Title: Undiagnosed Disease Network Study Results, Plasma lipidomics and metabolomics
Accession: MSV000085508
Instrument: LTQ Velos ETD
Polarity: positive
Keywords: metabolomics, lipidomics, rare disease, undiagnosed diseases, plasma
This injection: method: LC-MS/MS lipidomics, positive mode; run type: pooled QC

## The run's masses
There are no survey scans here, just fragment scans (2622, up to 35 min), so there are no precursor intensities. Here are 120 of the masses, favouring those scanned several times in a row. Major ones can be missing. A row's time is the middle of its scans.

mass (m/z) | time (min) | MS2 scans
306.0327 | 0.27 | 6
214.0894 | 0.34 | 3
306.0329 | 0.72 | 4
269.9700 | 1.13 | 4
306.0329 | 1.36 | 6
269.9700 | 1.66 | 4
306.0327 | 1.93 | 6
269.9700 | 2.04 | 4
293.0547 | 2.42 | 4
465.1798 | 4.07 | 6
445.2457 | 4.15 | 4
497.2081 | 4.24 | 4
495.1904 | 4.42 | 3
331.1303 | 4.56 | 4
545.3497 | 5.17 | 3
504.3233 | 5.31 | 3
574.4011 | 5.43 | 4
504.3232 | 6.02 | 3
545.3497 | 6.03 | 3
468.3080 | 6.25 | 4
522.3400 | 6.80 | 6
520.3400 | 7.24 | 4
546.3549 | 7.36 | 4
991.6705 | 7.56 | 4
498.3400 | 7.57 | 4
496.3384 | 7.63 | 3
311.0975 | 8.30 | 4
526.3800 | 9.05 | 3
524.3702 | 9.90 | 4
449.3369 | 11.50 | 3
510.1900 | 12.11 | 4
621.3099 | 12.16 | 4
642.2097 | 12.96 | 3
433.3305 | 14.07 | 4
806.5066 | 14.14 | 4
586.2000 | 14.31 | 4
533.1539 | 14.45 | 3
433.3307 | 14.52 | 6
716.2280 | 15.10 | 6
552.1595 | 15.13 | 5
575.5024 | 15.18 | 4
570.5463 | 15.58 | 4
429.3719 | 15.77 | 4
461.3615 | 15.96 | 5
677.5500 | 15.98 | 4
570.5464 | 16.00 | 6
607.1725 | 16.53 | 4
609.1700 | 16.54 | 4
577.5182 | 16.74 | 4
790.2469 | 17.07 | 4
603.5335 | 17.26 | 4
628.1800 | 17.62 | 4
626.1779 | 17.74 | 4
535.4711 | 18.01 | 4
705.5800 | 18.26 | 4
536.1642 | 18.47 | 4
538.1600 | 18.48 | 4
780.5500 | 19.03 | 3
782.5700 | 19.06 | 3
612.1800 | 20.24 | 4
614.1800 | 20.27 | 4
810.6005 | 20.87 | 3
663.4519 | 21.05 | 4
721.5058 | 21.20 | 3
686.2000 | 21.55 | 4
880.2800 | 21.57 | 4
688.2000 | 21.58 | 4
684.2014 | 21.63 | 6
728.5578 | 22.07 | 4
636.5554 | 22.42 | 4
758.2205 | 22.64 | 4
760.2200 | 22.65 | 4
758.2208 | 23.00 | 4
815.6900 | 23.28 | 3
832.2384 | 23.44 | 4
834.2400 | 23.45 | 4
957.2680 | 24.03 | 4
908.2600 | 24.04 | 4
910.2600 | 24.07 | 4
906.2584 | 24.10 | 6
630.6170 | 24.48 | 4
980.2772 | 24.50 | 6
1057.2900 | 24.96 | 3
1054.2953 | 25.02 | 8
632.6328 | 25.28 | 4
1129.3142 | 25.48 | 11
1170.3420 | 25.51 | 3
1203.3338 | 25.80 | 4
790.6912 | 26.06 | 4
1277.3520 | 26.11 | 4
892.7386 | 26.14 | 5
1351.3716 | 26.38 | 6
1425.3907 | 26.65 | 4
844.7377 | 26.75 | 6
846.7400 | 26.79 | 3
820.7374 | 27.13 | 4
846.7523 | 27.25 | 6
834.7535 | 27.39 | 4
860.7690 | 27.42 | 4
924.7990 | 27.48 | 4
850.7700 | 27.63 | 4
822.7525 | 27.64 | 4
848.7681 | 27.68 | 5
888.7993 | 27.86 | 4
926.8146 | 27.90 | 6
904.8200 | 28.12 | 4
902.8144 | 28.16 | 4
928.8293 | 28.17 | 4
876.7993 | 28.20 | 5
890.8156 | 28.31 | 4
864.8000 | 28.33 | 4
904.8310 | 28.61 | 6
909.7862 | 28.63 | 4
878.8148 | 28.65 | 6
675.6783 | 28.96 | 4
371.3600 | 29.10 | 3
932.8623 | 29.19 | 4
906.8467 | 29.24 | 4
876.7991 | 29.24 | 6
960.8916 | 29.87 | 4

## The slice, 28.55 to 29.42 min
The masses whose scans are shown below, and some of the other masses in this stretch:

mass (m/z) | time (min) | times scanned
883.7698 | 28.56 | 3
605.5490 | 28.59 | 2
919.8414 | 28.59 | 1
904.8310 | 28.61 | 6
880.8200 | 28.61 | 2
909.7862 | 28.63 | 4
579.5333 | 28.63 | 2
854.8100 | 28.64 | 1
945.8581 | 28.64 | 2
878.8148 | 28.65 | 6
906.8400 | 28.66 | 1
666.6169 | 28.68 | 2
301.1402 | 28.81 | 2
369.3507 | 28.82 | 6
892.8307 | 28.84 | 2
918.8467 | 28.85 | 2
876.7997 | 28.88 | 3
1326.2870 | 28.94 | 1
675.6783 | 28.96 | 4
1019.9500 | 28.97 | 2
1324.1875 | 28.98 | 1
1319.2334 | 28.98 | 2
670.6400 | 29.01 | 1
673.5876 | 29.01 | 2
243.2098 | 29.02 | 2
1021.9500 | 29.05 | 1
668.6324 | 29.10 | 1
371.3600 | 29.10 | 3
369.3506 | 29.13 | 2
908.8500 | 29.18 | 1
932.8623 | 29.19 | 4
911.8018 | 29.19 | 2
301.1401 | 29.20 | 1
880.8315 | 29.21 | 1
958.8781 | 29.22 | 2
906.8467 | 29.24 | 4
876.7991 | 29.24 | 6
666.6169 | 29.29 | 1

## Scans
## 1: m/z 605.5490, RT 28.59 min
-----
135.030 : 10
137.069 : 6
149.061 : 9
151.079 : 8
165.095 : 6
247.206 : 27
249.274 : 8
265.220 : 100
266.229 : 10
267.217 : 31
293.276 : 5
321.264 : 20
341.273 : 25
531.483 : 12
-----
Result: Ion formula probably C39H73O4+. Much of the strong signal is not assigned to this ion.

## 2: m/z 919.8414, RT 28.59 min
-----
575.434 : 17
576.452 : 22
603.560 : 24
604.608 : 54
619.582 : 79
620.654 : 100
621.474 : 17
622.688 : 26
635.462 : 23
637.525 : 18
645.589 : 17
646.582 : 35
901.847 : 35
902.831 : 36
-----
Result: Ion formula probably C57H111N2O6+. This ion alone may not settle the call.

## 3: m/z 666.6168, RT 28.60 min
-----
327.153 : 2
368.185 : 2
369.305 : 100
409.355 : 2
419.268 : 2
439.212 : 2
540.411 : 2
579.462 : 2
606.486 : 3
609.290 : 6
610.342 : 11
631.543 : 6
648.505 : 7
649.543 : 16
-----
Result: Composition C45H80NO2+; not identified further. A better scan would help confirm this.

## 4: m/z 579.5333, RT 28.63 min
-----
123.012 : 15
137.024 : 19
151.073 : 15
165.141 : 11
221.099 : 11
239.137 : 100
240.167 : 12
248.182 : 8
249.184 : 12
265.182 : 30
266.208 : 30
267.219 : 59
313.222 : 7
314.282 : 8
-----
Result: Composition C37H71O4+; not identified further. A better scan would help confirm this. Much of the strong signal is not assigned to this ion.

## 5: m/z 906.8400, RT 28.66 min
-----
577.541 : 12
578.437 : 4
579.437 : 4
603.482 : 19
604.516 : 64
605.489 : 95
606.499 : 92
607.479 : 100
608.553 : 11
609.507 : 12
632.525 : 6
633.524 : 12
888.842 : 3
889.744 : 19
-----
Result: Ion formula probably C57H110NO6+. The selected precursor is its M+2 isotope peak.

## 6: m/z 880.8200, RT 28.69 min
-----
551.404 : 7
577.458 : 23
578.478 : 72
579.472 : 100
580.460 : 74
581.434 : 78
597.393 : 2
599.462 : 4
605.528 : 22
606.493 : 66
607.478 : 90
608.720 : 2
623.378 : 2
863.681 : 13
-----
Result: Ion formula probably C55H108NO6+. The selected precursor is its M+2 isotope peak.

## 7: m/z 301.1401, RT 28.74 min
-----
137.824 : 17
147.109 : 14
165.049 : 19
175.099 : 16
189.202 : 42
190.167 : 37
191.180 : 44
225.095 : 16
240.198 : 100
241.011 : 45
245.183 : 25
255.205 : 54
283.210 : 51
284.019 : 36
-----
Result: Composition C16H22NaO4+; not identified further. A better scan would help confirm this. Much of the strong signal is not assigned to this ion.

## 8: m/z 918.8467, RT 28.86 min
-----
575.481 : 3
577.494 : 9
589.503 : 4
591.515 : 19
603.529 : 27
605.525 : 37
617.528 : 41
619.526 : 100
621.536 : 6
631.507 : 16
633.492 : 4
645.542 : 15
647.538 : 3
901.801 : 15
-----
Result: Composition C58H112NO6+; not identified further. A better scan would help confirm this.

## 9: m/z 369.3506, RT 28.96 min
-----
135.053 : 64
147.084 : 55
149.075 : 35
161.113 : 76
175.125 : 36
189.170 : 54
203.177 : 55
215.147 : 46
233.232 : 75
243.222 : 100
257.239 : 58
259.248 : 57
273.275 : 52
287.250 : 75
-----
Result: Ion formula probably C27H45+. A better scan would help confirm this. Much of the strong signal is not assigned to this ion.

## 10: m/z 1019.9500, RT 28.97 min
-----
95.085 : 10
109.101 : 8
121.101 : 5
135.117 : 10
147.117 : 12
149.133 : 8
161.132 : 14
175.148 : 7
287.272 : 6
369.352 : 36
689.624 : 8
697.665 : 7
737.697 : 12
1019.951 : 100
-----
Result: C72H123O2+; most likely C72H122O2 as [M+H]+. No structure assigned. A better scan would help confirm this.
Assigned peaks: m/z 95.085 C7H11+; m/z 109.101 C8H13+; m/z 121.101 C9H13+; m/z 135.117 C10H15+; m/z 147.117 C11H15+; m/z 149.133 C11H17+; m/z 161.132 C12H17+; m/z 175.148 C13H19+; m/z 287.272 C21H35+; m/z 369.352 C27H45+; m/z 689.624 C48H81O2+; m/z 697.665 C51H85+; m/z 737.697 C54H89+; m/z 1019.951 C72H123O2+ precursor
Ranked candidates for C72H122O2 [M+H]+: CC(C)CCCC(C)C1CCC2C3CC=C4CC(CCCCCCCCC=CCCCCCCCC(=O)OC5CCC6(C)C(=CCC7C6CCC6(C)C(C(C)CCCC(C)C)CCC76)C5)CCC4(C)C3CCC12C, p=0.25; other, p=0.75

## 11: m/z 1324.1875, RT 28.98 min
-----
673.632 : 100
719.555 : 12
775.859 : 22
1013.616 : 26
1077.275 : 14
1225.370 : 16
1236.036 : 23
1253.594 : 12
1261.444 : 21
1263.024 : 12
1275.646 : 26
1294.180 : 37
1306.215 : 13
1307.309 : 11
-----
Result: Composition C90H156NaO4+; not identified further. This ion alone may not settle the call.

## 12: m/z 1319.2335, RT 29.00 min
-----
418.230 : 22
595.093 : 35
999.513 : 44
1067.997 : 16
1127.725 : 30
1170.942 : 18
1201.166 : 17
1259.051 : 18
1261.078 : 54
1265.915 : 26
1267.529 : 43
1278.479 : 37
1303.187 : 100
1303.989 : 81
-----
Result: Ion formula probably C90H160NO4+. This ion alone may not settle the call. Much of the strong signal is not assigned to this ion.

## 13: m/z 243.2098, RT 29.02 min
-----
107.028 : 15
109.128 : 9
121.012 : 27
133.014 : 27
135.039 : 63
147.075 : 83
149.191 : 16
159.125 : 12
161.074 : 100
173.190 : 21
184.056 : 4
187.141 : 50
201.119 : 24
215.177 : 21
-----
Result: Composition C18H27+; not identified further. A better scan would help confirm this. Much of the strong signal is not assigned to this ion.

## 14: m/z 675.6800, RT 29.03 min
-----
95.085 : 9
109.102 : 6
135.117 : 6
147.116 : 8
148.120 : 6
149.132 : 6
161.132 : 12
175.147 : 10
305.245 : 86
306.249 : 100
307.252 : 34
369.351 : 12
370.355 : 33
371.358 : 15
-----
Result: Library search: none. No formula scored well. Low-mass fragments fit 161.132 C12H17+, 149.132 C11H17+, 147.116 C11H15+, 135.117 C10H15+, 109.102 C8H13+, 95.085 C7H11+.

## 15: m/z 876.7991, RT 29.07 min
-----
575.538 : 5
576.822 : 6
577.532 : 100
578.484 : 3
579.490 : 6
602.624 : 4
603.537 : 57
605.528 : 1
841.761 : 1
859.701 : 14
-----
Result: Composition C55H106NO6+; not identified further.

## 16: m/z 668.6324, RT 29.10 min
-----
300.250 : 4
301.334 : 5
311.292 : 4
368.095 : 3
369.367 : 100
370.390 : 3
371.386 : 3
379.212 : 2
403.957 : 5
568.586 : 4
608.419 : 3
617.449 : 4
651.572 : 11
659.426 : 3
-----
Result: Composition C45H82NO2+; not identified further. A better scan would help confirm this. Much of the strong signal is not assigned to this ion.

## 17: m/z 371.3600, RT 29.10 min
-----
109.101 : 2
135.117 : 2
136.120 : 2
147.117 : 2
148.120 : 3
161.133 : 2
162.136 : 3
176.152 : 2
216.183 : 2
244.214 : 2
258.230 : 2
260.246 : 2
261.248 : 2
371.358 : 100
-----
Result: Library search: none. No formula scored well. Low-mass fragments fit 161.133 C12H17+, 147.117 C11H15+, 135.117 C10H15+, 109.101 C8H13+.

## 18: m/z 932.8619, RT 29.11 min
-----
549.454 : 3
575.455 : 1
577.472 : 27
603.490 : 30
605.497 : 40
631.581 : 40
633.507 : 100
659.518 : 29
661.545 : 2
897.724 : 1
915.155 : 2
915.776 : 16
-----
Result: Composition C59H114NO6+; not identified further. A better scan would help confirm this. Much of the strong signal is not assigned to this ion.

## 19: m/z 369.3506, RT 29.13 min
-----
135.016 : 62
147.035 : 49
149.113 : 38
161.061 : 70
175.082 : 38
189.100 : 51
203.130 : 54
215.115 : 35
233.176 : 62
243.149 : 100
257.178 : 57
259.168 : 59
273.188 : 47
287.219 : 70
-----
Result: Ion formula probably C27H45+. A better scan would help confirm this. Much of the strong signal is not assigned to this ion.

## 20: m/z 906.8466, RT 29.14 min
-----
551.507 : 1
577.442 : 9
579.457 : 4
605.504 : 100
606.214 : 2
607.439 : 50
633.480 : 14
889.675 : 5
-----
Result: Ion formula probably C57H112NO6+. A better scan would help confirm this. Much of the strong signal is not assigned to this ion.

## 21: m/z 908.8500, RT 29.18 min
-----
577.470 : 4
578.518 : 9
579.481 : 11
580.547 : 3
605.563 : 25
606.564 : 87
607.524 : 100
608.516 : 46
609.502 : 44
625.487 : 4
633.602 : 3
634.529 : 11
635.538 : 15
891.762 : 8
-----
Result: Ion formula probably C57H112NO6+. The selected precursor is its M+2 isotope peak.

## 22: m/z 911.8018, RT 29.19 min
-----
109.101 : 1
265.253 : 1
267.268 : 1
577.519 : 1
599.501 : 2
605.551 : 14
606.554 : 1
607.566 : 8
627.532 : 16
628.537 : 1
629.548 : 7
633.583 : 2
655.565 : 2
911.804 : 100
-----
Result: C57H108NaO6+; most likely C57H108O6 as [M+Na]+. No structure assigned. Class: Glycerolipids.
Assigned peaks: m/z 109.101 C8H13+; m/z 265.253 C18H33O+; m/z 267.268 C18H35O+; m/z 599.501 C37H68NaO4+; m/z 605.551 C39H73O4+; m/z 627.532 C39H72NaO4+; m/z 633.583 C41H77O4+; m/z 655.565 C41H76NaO4+; m/z 911.804 C57H108NaO6+ precursor

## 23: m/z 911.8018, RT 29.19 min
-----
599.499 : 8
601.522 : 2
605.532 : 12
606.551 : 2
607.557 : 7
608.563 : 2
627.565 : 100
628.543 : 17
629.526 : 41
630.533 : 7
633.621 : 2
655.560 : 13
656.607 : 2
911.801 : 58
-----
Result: Composition C57H108NaO6+; not identified further. A better scan would help confirm this.

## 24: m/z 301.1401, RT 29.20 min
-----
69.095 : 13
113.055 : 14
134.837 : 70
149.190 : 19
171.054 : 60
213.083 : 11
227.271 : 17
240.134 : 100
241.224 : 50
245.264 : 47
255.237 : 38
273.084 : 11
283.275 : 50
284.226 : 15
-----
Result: Ion formula probably C16H22NaO4+. A better scan would help confirm this.

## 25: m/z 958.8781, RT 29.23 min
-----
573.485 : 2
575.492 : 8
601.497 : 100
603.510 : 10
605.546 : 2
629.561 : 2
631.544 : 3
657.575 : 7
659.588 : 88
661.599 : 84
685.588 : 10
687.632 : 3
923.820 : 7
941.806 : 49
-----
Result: Ion formula probably C61H116NO6+. A better scan would help confirm this.

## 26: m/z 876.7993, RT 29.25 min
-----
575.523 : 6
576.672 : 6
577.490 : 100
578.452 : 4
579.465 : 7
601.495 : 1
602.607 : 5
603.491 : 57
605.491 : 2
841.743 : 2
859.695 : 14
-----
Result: Composition C55H106NO6+; not identified further. A better scan would help confirm this. Much of the strong signal is not assigned to this ion.

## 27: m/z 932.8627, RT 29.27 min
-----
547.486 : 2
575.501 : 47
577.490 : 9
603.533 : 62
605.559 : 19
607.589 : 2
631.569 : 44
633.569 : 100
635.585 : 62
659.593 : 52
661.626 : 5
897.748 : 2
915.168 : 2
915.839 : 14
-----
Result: Composition C59H114NO6+; not identified further. Class: Glycerolipids. A better scan would help confirm this.
Assigned peaks: m/z 575.501 C37H67O4+; m/z 603.533 C39H71O4+; m/z 633.569 C40H75NO4+•; m/z 915.839 C59H111O6+ (loss of NH3)

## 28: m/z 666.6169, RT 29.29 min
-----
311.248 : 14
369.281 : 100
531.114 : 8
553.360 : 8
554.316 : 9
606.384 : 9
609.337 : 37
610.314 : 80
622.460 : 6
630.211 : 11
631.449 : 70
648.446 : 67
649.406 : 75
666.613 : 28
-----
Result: Ion formula probably C45H80NO2+. A better scan would help confirm this. Much of the strong signal is not assigned to this ion.

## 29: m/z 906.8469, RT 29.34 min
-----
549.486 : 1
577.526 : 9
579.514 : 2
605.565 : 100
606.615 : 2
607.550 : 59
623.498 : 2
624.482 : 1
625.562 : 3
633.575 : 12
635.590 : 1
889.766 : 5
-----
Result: Appears at about the same time as scan 22, and together they fit one molecule, C57H108O6, as [M+Na]+ there and [M+NH4]+ here. That would make the ion C57H112NO6+.

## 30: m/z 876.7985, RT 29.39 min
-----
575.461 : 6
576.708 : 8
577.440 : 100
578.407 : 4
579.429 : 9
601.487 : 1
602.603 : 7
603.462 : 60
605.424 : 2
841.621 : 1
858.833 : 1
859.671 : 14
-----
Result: Ion formula probably C55H106NO6+. A better scan would help confirm this. Much of the strong signal is not assigned to this ion.

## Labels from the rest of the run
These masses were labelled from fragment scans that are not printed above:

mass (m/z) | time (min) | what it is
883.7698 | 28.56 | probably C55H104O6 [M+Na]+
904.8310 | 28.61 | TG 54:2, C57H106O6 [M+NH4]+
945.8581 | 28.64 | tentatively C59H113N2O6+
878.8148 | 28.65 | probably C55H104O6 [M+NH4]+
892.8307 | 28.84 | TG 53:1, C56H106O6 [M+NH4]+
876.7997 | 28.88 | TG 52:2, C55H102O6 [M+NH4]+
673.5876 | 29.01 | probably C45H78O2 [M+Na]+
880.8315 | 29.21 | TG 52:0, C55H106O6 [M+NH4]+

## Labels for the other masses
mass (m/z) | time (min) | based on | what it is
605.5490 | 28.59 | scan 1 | tentatively C39H73O4+ (the spectrum may be mixed)
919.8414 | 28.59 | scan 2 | tentatively C57H111N2O6+
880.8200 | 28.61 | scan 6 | perhaps an isotope peak of C55H108NO6+
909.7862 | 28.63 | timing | probably [M+Na]+ of the molecule that gives 904.8310 (TG 54:2)
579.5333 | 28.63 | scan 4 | probably C37H71O4+ (the spectrum may be mixed)
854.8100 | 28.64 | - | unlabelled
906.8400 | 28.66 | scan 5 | perhaps an isotope peak of C57H110NO6+
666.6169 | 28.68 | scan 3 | probably C45H80NO2+
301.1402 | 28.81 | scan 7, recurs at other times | probably C16H22NaO4+ (the spectrum may be mixed) (perhaps background, or a peak's tail)
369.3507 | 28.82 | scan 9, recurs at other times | tentatively C27H45+ (the spectrum may be mixed) (perhaps background, or a peak's tail)
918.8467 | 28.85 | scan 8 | probably C58H112NO6+
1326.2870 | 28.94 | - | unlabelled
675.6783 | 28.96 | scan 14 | unlabelled
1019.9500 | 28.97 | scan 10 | probably C72H122O2 [M+H]+
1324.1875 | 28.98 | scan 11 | probably C90H156NaO4+
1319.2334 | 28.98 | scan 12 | tentatively C90H160NO4+ (the spectrum may be mixed)
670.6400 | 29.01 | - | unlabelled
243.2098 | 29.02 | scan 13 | probably C18H27+ (the spectrum may be mixed)
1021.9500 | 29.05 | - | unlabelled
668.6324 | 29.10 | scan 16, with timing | probably [M+NH4]+ of the molecule that gives 673.5876 (C45H78O2)
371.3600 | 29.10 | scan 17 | unlabelled
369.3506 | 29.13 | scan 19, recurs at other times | tentatively C27H45+ (the spectrum may be mixed) (perhaps background, or a peak's tail)
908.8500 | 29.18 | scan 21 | perhaps an isotope peak of C57H112NO6+
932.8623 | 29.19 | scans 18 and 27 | probably C59H114NO6+ (the spectrum may be mixed)
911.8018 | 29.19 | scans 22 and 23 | probably C57H108O6 [M+Na]+
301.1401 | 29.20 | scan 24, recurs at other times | tentatively C16H22NaO4+ (perhaps background, or a peak's tail)
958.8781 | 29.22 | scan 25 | tentatively C61H116NO6+
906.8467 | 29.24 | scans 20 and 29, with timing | probably [M+NH4]+ of the molecule that gives 911.8018 (C57H108O6)
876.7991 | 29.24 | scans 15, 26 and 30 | probably C55H106NO6+
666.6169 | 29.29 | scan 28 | tentatively C45H80NO2+ (the spectrum may be mixed)

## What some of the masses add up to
- At 28.61 min, 2 masses probably come from one molecule, TG 54:2 (C57H106O6): 904.8310 [M+NH4]+ and 909.7862 [M+Na]+.
- At 29.01 min, 2 masses probably come from one molecule, C45H78O2: 673.5876 [M+Na]+ and 668.6324 [M+NH4]+.
- At 29.19 min, 2 masses probably come from one molecule, C57H108O6: 911.8018 [M+Na]+ and 906.8467 [M+NH4]+.